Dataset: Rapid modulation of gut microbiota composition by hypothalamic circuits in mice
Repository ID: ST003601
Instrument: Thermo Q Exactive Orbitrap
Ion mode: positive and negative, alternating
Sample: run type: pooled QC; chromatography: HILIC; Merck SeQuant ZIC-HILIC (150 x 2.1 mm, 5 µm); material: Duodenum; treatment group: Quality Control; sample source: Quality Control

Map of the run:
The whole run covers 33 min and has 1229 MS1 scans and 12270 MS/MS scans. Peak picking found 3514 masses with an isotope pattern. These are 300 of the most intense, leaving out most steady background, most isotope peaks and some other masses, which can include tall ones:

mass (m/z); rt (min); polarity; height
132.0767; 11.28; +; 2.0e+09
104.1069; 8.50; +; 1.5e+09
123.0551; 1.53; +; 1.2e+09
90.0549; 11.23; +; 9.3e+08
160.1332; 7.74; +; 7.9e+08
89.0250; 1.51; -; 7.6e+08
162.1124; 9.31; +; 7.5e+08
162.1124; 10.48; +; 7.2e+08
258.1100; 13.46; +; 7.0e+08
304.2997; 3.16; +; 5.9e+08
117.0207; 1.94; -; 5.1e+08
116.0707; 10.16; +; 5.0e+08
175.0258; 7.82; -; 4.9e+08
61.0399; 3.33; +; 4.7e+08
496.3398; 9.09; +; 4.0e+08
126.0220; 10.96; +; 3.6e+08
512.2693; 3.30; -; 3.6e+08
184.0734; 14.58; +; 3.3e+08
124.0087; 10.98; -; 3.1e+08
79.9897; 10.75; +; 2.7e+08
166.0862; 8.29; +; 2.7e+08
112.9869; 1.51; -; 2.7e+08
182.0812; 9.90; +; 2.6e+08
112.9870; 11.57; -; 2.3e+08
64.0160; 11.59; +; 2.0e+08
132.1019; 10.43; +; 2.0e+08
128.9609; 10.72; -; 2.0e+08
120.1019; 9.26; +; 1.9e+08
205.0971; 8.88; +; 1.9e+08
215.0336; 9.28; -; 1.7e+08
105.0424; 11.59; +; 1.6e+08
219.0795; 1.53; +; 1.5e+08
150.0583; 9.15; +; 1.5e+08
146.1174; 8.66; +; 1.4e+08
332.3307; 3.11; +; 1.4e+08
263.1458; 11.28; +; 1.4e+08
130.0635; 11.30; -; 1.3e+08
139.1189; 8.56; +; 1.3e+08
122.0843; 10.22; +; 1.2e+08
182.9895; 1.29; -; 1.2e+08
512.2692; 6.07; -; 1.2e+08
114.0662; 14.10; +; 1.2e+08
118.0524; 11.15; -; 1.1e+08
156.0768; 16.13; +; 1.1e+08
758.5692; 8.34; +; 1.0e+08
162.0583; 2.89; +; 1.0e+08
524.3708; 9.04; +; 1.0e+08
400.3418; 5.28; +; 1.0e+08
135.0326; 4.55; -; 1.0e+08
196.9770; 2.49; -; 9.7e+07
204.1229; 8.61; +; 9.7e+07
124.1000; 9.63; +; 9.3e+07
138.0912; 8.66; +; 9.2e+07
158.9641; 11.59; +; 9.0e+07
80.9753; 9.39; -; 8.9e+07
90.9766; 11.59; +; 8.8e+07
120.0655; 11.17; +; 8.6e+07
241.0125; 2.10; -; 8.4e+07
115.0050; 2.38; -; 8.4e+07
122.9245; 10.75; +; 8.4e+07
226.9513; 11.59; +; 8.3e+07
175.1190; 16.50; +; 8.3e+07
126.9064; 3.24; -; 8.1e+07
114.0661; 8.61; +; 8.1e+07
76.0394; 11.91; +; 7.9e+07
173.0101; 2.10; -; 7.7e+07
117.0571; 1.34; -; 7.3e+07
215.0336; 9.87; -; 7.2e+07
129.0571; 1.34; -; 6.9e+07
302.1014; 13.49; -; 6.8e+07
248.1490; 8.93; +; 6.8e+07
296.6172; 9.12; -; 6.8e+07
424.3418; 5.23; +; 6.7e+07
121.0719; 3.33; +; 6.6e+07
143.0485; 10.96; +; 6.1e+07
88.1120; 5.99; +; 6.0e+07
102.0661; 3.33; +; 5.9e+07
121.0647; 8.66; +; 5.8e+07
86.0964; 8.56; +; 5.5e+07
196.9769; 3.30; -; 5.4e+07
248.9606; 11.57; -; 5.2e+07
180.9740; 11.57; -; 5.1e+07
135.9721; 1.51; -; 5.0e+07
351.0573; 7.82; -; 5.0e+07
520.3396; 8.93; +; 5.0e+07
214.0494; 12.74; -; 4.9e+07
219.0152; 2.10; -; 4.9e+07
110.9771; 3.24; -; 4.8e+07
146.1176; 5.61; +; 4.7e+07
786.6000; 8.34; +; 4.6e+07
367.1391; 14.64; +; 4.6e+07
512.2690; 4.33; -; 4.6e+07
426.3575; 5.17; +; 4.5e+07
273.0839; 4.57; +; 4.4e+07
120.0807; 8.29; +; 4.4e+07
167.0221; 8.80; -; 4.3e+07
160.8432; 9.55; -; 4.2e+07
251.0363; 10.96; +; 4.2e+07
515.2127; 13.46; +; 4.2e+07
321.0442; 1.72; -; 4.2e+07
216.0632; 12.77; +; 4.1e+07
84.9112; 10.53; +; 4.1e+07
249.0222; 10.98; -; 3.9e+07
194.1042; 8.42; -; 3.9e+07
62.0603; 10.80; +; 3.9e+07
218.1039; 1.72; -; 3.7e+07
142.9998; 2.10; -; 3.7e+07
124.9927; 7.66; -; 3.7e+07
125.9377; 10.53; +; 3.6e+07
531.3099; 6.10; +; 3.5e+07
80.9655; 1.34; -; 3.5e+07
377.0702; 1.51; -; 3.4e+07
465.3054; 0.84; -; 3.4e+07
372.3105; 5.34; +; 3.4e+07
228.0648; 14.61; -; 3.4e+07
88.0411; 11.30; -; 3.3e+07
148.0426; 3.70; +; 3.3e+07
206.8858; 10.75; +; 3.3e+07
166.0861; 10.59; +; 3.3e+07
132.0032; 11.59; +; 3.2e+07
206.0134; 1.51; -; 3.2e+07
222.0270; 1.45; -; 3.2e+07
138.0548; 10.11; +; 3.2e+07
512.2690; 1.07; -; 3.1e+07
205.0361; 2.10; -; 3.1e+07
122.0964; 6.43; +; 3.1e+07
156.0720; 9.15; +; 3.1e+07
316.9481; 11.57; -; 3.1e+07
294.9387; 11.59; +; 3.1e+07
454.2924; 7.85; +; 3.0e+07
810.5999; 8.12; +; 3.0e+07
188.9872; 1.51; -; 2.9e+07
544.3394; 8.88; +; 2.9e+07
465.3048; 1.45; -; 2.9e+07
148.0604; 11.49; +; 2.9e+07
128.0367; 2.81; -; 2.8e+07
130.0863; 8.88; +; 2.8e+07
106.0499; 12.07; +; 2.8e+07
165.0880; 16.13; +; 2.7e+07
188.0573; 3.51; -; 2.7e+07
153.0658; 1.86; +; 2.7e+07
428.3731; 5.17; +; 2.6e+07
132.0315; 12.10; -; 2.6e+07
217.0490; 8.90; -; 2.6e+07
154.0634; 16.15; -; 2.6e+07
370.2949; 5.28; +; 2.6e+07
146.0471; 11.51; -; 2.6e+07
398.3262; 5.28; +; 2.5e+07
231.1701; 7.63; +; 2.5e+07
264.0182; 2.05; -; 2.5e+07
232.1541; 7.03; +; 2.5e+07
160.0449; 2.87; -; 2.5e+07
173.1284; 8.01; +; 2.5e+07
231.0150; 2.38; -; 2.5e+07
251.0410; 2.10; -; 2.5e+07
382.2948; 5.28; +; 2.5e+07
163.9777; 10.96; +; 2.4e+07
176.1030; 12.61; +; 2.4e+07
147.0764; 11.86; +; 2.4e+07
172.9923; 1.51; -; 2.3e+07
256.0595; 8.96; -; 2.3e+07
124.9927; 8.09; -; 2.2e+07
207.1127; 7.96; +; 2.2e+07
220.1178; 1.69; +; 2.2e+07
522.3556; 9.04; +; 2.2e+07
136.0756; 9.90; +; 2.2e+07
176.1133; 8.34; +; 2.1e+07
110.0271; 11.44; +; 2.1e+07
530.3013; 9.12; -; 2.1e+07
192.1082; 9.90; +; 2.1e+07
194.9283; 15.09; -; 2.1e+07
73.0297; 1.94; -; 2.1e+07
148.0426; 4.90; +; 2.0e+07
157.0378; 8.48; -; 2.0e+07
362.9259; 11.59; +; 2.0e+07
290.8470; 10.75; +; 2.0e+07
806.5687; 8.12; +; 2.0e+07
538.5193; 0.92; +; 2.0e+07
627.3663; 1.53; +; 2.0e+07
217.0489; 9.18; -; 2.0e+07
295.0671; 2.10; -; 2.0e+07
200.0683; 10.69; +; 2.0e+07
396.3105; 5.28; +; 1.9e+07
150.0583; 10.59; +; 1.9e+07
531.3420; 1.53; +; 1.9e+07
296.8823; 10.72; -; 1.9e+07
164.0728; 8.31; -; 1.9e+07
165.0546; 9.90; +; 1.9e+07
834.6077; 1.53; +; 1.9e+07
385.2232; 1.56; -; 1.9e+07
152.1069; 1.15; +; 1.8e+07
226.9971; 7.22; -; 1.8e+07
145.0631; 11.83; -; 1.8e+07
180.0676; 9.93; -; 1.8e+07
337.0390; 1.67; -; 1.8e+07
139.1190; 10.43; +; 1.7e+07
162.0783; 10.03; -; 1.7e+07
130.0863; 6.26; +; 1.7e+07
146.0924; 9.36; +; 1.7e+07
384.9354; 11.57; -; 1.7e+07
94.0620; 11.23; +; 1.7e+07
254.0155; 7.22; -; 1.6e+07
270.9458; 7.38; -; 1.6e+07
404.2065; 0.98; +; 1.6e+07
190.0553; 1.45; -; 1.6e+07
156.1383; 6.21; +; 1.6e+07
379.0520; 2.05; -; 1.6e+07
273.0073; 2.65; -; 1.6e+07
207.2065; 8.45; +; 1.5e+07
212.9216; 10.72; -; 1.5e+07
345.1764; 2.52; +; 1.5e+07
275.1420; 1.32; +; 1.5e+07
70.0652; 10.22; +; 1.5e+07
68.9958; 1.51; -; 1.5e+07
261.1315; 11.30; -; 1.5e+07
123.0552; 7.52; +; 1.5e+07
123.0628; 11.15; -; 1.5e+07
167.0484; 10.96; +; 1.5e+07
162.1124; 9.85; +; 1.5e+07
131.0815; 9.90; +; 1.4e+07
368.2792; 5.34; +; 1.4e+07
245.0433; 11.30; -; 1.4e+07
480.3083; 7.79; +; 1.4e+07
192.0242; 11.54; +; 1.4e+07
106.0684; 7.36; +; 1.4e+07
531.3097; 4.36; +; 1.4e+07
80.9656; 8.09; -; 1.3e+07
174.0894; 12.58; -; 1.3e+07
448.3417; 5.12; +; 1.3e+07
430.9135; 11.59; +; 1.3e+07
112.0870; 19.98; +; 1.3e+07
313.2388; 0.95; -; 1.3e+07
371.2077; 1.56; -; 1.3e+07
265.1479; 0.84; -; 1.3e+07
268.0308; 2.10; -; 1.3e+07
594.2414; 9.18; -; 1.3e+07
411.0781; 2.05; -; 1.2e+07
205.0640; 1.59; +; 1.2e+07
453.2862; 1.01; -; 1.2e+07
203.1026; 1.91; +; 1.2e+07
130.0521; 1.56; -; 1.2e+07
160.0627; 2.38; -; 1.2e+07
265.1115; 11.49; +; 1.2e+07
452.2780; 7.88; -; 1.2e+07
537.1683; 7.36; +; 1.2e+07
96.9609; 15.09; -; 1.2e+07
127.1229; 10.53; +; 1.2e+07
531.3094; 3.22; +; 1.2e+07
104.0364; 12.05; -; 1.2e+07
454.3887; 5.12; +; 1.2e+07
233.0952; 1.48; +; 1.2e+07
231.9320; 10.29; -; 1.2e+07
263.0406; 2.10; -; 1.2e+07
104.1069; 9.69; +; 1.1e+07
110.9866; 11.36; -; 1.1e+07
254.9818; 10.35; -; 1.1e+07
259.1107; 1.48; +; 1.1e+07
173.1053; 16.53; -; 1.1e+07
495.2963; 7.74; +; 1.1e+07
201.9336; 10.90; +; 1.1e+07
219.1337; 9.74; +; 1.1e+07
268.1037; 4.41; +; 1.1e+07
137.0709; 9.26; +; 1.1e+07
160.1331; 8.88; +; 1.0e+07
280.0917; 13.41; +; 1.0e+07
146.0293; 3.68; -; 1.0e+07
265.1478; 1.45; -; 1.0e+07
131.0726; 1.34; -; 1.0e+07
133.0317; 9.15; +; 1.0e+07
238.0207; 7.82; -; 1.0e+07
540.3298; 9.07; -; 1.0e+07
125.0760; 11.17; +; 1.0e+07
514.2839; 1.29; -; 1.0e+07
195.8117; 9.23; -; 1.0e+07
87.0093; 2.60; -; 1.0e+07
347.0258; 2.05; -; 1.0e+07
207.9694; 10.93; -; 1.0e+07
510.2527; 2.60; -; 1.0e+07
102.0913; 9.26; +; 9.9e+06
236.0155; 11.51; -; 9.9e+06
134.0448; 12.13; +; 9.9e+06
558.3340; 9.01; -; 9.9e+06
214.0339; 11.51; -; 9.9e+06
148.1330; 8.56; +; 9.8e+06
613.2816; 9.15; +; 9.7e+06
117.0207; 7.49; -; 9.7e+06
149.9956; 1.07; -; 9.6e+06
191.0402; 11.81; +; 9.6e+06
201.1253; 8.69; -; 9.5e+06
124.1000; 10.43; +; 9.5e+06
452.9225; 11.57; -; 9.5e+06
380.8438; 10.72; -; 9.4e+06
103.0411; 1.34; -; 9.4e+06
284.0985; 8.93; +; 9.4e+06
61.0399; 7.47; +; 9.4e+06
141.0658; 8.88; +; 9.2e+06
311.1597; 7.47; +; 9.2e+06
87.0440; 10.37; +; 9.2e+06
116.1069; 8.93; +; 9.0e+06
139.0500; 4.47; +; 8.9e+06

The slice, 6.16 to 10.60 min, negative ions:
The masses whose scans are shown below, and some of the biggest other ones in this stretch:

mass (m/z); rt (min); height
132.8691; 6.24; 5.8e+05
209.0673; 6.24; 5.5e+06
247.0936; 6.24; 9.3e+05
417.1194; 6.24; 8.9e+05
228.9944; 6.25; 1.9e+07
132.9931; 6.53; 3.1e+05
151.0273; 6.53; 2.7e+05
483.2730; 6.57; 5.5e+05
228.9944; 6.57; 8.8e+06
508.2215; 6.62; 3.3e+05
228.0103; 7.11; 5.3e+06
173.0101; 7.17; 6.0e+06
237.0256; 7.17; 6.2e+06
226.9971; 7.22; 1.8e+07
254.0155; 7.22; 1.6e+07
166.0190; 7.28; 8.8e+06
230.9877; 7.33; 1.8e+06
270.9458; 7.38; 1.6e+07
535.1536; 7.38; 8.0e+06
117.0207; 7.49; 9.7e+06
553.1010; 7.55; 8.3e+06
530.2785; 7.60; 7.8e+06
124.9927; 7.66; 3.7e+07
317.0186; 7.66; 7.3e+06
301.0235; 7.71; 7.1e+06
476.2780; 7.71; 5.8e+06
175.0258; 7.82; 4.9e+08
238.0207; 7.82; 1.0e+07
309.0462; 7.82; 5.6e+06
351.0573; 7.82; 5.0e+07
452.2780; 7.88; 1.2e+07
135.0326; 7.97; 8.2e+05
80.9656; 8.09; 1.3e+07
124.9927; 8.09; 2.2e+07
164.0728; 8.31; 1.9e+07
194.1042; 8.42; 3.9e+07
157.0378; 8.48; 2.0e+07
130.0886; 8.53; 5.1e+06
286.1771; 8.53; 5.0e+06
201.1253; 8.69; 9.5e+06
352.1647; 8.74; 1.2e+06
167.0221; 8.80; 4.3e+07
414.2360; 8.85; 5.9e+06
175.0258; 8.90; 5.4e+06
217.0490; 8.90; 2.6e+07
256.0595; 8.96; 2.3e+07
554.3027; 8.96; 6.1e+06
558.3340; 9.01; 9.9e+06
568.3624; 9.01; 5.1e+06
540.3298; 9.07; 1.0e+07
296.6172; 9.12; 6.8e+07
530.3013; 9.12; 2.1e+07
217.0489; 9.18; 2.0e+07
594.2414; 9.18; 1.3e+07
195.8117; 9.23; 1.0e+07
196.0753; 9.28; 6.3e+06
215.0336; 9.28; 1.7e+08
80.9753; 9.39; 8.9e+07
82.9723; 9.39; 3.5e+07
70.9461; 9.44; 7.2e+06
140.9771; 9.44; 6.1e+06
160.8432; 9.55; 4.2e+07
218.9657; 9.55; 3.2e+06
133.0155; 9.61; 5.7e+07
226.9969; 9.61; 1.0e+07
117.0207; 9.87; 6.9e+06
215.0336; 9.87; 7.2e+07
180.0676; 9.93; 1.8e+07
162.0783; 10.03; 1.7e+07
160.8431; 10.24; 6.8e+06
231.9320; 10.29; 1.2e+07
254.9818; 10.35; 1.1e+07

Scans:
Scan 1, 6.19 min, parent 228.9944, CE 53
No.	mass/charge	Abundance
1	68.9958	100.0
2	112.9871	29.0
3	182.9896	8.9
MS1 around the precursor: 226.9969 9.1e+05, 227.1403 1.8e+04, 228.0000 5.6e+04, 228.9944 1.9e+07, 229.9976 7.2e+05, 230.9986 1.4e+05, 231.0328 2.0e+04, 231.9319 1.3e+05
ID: Ion formula probably C4H3F6O4-. Estimated probability 0.84.
Peaks: 68.9958: CF3- (C3H3F3O4 lost); 182.9896: C3HF6O2- (CH2O2 lost)

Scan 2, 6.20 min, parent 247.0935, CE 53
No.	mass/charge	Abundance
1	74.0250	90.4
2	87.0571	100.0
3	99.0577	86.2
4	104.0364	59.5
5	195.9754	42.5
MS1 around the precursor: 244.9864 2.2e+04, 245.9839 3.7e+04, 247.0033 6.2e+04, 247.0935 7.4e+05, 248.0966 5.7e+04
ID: Ion formula C9H15N2O6-; adduct and structure open. Estimated probability 0.96. Likely class: Carboxylic acids and derivatives.
Peaks: 74.0250: C2H4NO2- (C7H11NO4 lost); 87.0571: C3H7N2O- (C6H8O5 lost)

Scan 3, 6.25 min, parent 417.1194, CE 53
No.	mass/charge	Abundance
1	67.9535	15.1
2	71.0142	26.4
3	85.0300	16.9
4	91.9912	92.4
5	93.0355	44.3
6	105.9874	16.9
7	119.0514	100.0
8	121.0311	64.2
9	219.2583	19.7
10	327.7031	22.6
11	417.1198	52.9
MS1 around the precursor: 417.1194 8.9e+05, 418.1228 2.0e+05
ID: Ion formula C21H21O9-; adduct and structure open. A better scan would help confirm this.

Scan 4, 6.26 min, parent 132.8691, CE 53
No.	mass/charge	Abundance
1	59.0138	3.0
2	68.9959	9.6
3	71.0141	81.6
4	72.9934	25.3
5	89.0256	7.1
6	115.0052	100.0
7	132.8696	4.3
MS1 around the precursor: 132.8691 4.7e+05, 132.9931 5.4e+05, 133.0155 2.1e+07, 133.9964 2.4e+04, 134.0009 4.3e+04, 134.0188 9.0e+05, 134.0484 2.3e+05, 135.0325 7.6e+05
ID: No confident match or formula. The spectrum may be mixed.

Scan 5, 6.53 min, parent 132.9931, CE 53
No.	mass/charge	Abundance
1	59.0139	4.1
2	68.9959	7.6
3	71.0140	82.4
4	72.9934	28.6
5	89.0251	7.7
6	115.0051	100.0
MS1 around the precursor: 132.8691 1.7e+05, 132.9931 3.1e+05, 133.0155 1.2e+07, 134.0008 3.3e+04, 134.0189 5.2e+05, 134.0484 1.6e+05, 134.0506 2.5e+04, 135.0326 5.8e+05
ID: Fragments with one fitting formula: 71.0140 C3H3O2-. The spectrum may be mixed.

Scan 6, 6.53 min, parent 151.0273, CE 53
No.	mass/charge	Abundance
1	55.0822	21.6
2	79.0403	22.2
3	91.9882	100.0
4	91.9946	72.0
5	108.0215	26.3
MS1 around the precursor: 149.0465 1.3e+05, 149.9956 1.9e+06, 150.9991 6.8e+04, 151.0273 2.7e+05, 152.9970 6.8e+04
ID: Neutral losses: HNCO to 108.0215.

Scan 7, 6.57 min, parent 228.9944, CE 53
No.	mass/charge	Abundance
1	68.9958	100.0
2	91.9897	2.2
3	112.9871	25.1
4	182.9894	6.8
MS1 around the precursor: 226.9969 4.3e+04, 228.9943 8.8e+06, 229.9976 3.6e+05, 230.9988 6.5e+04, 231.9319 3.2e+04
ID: Ion formula probably C4H3F6O4-. Estimated probability 0.84.
Peaks: 68.9958: CF3- (C3H3F3O4 lost); 182.9894: C3HF6O2- (CH2O2 lost)

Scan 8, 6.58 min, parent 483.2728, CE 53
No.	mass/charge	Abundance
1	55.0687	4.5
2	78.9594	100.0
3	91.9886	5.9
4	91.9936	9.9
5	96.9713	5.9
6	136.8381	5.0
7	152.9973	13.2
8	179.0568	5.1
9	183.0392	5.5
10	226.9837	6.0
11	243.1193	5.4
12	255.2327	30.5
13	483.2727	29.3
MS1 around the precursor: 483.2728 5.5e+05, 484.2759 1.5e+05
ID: A weak lead: LPG 16:0, C22H45O9P, [M-H]-. Estimated probability 0.55.
Peaks: 78.9594: O3P-; 179.0568: C6H11O6-; 255.2327: C16H31O2-; 483.2727: precursor

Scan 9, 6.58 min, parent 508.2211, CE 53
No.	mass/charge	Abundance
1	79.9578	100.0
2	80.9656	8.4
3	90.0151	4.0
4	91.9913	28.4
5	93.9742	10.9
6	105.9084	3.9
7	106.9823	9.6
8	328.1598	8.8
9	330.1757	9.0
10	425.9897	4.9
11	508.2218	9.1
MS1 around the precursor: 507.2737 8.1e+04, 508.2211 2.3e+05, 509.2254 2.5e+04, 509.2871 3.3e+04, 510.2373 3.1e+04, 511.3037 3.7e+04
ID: C24H32F2N5O3S- fits the precursor's mass; [M-H]- of C24H33F2N5O3S. Structure not assigned.
Peaks: 80.9656: HO3S-; 508.2218: precursor

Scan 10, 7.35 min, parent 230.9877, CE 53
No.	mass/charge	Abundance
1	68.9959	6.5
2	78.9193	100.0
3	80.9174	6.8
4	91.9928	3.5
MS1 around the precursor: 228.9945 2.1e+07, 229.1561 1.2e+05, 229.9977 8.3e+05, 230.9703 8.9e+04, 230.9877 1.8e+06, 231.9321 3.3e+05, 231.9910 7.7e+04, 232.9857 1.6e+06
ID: Likely inorganic or metal-containing ion. Estimated probability 0.65.

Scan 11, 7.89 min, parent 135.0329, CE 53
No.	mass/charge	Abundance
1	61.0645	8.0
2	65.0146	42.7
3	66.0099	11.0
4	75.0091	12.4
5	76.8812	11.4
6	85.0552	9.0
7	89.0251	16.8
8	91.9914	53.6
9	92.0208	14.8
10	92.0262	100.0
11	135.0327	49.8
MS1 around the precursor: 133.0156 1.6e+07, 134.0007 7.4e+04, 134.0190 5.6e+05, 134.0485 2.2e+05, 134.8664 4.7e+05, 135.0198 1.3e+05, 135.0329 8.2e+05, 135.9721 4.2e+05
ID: Neutral losses: HNCO to 92.0262.

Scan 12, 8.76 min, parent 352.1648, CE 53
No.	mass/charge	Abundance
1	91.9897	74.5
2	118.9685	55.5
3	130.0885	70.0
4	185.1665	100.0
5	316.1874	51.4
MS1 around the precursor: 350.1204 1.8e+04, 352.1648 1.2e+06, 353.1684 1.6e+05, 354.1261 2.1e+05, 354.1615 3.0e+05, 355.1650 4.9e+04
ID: Likely formula C14H27N3O5 ([M+Cl]-, ion C14H27ClN3O5-). This ion alone may not settle the call. Estimated probability 0.91.
Peaks: 185.1665: C10H21N2O- (C4H6ClNO4 lost); 316.1874: C14H26N3O5- (HCl lost)

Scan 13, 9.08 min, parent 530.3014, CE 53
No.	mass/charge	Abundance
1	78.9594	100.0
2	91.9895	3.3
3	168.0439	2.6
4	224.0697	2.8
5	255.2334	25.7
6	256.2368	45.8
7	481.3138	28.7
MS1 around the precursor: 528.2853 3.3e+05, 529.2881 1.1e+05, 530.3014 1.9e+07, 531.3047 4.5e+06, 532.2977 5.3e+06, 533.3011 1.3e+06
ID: A weak lead: LPC 16:0, C24H50NO7P, [M+Cl]-. Estimated probability 0.68.
Peaks: 255.2334: C16H31O2-

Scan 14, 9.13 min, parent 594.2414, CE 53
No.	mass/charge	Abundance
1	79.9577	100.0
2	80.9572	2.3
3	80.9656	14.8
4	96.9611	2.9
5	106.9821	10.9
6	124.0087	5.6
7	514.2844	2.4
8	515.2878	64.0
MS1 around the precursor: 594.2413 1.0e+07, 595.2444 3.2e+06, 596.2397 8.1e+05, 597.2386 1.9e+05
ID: Likely formula C26H45NO10S2 ([M-H]-, ion C26H44NO10S2-). Estimated probability 0.79. Likely class: Steroids and steroid derivatives.
Ranked candidates for C26H45NO10S2 [M-H]-: 3-Sulfocholyltaurine, CC(CCC(=O)NCCS(=O)(=O)O)C1CCC2C3C(O)CC4CC(OS(=O)(=O)O)CCC4(C)C3CC(O)C12C, p=8%; CC(CCC(=O)NCCS(=O)(=O)O)C1CCC2C3C(OS(=O)(=O)O)C(O)C4CC(O)CCC4(C)C3CCC12C, p=6%; none of these, p=86%
Peaks: 80.9656: HO3S-; 515.2878: C26H43O10- (HNS2 lost)

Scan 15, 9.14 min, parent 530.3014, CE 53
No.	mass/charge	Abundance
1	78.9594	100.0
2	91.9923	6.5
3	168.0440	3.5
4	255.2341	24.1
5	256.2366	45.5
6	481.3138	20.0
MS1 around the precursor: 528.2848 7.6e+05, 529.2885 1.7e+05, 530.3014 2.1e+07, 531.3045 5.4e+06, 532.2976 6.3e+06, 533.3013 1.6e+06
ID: A weak lead: LPC 16:0, C24H50NO7P, [M+Cl]-. Estimated probability 0.68.
Peaks: 255.2341: C16H31O2-

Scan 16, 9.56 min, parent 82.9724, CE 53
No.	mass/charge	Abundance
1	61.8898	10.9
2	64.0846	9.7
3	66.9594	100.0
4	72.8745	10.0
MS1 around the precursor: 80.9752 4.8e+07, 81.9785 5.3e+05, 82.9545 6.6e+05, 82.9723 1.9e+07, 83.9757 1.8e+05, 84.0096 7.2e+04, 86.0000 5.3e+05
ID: Likely inorganic or metal-containing ion. Estimated probability 0.65.

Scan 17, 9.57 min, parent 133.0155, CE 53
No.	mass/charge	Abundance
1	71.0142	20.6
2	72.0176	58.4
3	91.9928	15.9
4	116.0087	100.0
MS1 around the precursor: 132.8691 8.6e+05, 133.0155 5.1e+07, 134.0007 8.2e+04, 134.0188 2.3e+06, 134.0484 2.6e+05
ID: Ion formula probably C5HN4O-. A better scan would help confirm this. Much of the strong signal is not assigned to this ion.

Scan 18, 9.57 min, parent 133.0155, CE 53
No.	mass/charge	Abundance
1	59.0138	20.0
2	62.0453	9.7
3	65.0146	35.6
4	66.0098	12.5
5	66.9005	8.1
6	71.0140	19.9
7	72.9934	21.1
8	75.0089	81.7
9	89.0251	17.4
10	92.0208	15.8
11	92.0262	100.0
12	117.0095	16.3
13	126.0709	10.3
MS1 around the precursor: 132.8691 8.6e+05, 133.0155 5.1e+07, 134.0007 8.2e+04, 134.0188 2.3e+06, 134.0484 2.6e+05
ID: Ion formula C4H5O5-; adduct and structure open. Much of the strong signal is not assigned to this ion.

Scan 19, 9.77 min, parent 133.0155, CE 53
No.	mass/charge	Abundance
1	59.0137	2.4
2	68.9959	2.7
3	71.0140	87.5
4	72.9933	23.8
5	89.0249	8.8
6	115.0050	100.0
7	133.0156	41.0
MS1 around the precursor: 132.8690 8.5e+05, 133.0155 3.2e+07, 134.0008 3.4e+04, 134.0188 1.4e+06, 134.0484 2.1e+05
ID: Ion formula probably C5HN4O-. A better scan would help confirm this.

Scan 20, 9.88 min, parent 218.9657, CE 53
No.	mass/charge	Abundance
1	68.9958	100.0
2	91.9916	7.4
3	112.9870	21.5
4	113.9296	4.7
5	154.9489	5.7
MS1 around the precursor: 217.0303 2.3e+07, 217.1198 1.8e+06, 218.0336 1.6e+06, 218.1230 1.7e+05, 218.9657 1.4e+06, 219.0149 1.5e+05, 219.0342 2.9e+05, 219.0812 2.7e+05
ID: Likely formula C3H2F6O2 ([M+Cl]-, ion C3H2ClF6O2-). Estimated probability 0.84.
Ranked candidates for C3H2F6O2 [M+Cl]-: 1,1,1,3,3,3-hexafluoropropane-2,2-diol, OC(O)(C(F)(F)F)C(F)(F)F, p=57%; none of these, p=43%
Peaks: 68.9958: CF3- (C2H2ClF3O2 lost)

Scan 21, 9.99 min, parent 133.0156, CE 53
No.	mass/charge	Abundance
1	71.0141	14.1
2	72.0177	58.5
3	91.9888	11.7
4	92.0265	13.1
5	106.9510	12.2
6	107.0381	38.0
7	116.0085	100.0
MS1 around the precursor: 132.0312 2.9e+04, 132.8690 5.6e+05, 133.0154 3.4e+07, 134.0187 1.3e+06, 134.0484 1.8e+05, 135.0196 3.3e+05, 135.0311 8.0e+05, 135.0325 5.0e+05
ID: Ion formula probably C5HN4O-. A better scan would help confirm this. Much of the strong signal is not assigned to this ion.

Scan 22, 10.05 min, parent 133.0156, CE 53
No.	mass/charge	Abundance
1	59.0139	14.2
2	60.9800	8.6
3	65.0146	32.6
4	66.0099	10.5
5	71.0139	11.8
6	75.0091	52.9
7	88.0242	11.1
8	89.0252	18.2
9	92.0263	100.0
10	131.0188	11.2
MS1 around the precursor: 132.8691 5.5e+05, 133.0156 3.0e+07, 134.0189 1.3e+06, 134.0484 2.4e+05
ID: Likely formula C4H6O5 ([M-H]-, ion C4H5O5-). Much of the strong signal is not assigned to this ion.

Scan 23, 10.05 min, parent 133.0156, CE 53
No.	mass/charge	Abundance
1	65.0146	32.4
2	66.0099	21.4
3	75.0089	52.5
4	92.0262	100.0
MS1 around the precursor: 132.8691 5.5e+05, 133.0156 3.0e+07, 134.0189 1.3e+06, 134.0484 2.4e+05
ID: Ion formula probably C5HN4O-. A better scan would help confirm this. Much of the strong signal is not assigned to this ion.

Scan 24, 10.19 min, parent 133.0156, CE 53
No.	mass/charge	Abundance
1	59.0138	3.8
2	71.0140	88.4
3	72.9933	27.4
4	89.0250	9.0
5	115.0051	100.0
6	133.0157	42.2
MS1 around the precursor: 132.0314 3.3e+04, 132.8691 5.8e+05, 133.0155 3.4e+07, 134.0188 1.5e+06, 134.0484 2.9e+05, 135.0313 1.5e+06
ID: Ion formula probably C5HN4O-. A better scan would help confirm this.

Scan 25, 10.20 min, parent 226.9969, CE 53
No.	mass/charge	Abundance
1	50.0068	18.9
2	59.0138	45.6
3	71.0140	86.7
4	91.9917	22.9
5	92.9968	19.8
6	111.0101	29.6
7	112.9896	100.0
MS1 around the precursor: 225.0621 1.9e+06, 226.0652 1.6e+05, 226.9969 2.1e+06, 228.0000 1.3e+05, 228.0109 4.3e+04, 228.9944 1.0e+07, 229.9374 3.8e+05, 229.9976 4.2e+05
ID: Reads as magnesium adduct ion (MgC8H8O4Cl-). Estimated probability 0.55.

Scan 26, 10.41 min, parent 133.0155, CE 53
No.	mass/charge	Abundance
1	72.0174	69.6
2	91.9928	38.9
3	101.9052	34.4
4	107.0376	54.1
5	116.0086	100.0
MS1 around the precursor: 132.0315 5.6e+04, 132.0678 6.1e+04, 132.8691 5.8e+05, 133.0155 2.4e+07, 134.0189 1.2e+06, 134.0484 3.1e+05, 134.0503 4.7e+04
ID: Ion formula probably C5HN4O-. A better scan would help confirm this. Much of the strong signal is not assigned to this ion.

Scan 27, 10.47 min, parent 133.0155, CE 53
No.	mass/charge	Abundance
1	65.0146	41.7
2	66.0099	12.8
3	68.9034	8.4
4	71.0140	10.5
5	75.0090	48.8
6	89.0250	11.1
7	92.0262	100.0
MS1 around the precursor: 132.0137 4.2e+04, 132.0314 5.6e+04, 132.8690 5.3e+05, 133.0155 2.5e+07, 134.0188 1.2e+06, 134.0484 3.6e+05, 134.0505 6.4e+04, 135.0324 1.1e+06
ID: Ion formula probably C5HN4O-. Much of the strong signal is not assigned to this ion.

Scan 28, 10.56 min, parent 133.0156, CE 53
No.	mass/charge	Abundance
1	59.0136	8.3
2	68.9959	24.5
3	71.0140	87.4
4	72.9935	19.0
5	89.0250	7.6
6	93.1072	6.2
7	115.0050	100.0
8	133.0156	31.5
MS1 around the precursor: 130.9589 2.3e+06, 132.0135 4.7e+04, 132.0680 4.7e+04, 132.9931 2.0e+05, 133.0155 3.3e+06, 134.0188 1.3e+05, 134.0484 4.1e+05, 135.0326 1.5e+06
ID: Ion formula probably C5HN4O-. A better scan would help confirm this.

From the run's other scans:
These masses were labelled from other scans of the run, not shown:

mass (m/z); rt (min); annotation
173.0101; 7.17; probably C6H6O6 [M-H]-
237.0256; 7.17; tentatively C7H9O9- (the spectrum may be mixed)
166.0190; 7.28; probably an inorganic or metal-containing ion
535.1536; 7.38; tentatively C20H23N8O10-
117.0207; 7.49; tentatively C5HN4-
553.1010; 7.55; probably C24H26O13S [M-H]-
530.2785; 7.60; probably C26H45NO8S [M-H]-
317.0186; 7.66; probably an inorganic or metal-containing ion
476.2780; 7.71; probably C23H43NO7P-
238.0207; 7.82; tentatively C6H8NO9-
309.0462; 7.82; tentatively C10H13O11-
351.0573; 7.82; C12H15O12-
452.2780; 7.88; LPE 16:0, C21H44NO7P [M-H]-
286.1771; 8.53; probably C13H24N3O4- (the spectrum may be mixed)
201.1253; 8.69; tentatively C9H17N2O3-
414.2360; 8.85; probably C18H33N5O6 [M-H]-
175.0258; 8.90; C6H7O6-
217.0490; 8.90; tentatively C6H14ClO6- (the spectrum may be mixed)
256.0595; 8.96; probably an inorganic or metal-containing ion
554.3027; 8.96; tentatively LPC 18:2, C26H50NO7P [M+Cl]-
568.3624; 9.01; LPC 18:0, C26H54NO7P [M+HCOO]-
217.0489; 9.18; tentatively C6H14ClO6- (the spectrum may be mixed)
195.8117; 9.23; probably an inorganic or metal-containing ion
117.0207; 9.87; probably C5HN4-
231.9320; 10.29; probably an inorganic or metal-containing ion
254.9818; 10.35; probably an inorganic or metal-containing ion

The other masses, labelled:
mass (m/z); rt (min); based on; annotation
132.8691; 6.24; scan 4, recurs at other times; unknown (perhaps background, or a peak's tail)
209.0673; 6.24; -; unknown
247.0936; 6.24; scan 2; C9H15N2O6-
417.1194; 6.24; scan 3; probably C21H21O9-
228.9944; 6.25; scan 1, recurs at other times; tentatively C4H3F6O4- (perhaps background, or a peak's tail)
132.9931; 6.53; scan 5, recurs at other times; unknown (perhaps background, or a peak's tail)
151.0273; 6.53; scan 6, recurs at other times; unknown (perhaps background, or a peak's tail)
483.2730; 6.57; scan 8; tentatively LPG 16:0, C22H45O9P [M-H]-
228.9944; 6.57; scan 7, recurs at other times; tentatively C4H3F6O4- (perhaps background, or a peak's tail)
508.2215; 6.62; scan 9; probably C24H33F2N5O3S [M-H]-
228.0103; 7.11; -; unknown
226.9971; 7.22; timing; probably [M+Cl]- of the molecule that gives 237.0256 (tentatively C6H8O7)
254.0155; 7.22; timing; probably [M+NO3]- of the molecule that gives 237.0256 (tentatively C6H8O7)
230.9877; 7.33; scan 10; probably an inorganic or metal-containing ion
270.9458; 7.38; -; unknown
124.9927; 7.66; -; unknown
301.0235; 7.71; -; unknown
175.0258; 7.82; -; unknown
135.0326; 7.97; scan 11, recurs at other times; unknown (perhaps background, or a peak's tail)
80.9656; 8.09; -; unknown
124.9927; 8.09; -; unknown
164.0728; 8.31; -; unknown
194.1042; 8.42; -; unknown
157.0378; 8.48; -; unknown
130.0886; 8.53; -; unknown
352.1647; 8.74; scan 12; probably C14H27N3O5 [M+Cl]-
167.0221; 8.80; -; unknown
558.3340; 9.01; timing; probably [M+Cl]- of the molecule that gives 568.3624 (LPC 18:0)
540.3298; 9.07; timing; probably [M+HCOO]- of the molecule that gives 530.3013 (tentatively LPC 16:0)
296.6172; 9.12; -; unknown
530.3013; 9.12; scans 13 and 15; tentatively LPC 16:0, C24H50NO7P [M+Cl]-
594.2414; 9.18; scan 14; probably C26H45NO10S2 [M-H]-
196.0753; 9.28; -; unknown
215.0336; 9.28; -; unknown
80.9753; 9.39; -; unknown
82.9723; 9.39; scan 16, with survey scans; probably an isotope peak of 80.9753
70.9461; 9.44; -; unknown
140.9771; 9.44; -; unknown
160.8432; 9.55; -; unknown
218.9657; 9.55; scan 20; probably C3H2F6O2 [M+Cl]-
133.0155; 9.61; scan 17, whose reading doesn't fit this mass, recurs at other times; unknown (perhaps background, or a peak's tail)
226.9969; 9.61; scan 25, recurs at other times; probably a magnesium adduct ion (perhaps background, or a peak's tail)
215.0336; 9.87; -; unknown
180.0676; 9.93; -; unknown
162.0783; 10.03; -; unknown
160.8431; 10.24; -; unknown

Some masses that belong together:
- At 7.17 min, 3 masses probably come from one molecule, C6H8O7: 237.0256 [M+HCOO]-, 226.9971 [M+Cl]- and 254.0155 [M+NO3]-.
- At 9.01 min, 2 masses probably come from one molecule, LPC 18:0 (C26H54NO7P): 568.3624 [M+HCOO]- and 558.3340 [M+Cl]-.
- At 9.12 min, 2 masses probably come from one molecule, tentatively LPC 16:0 (C24H50NO7P): 530.3013 [M+Cl]- and 540.3298 [M+HCOO]-.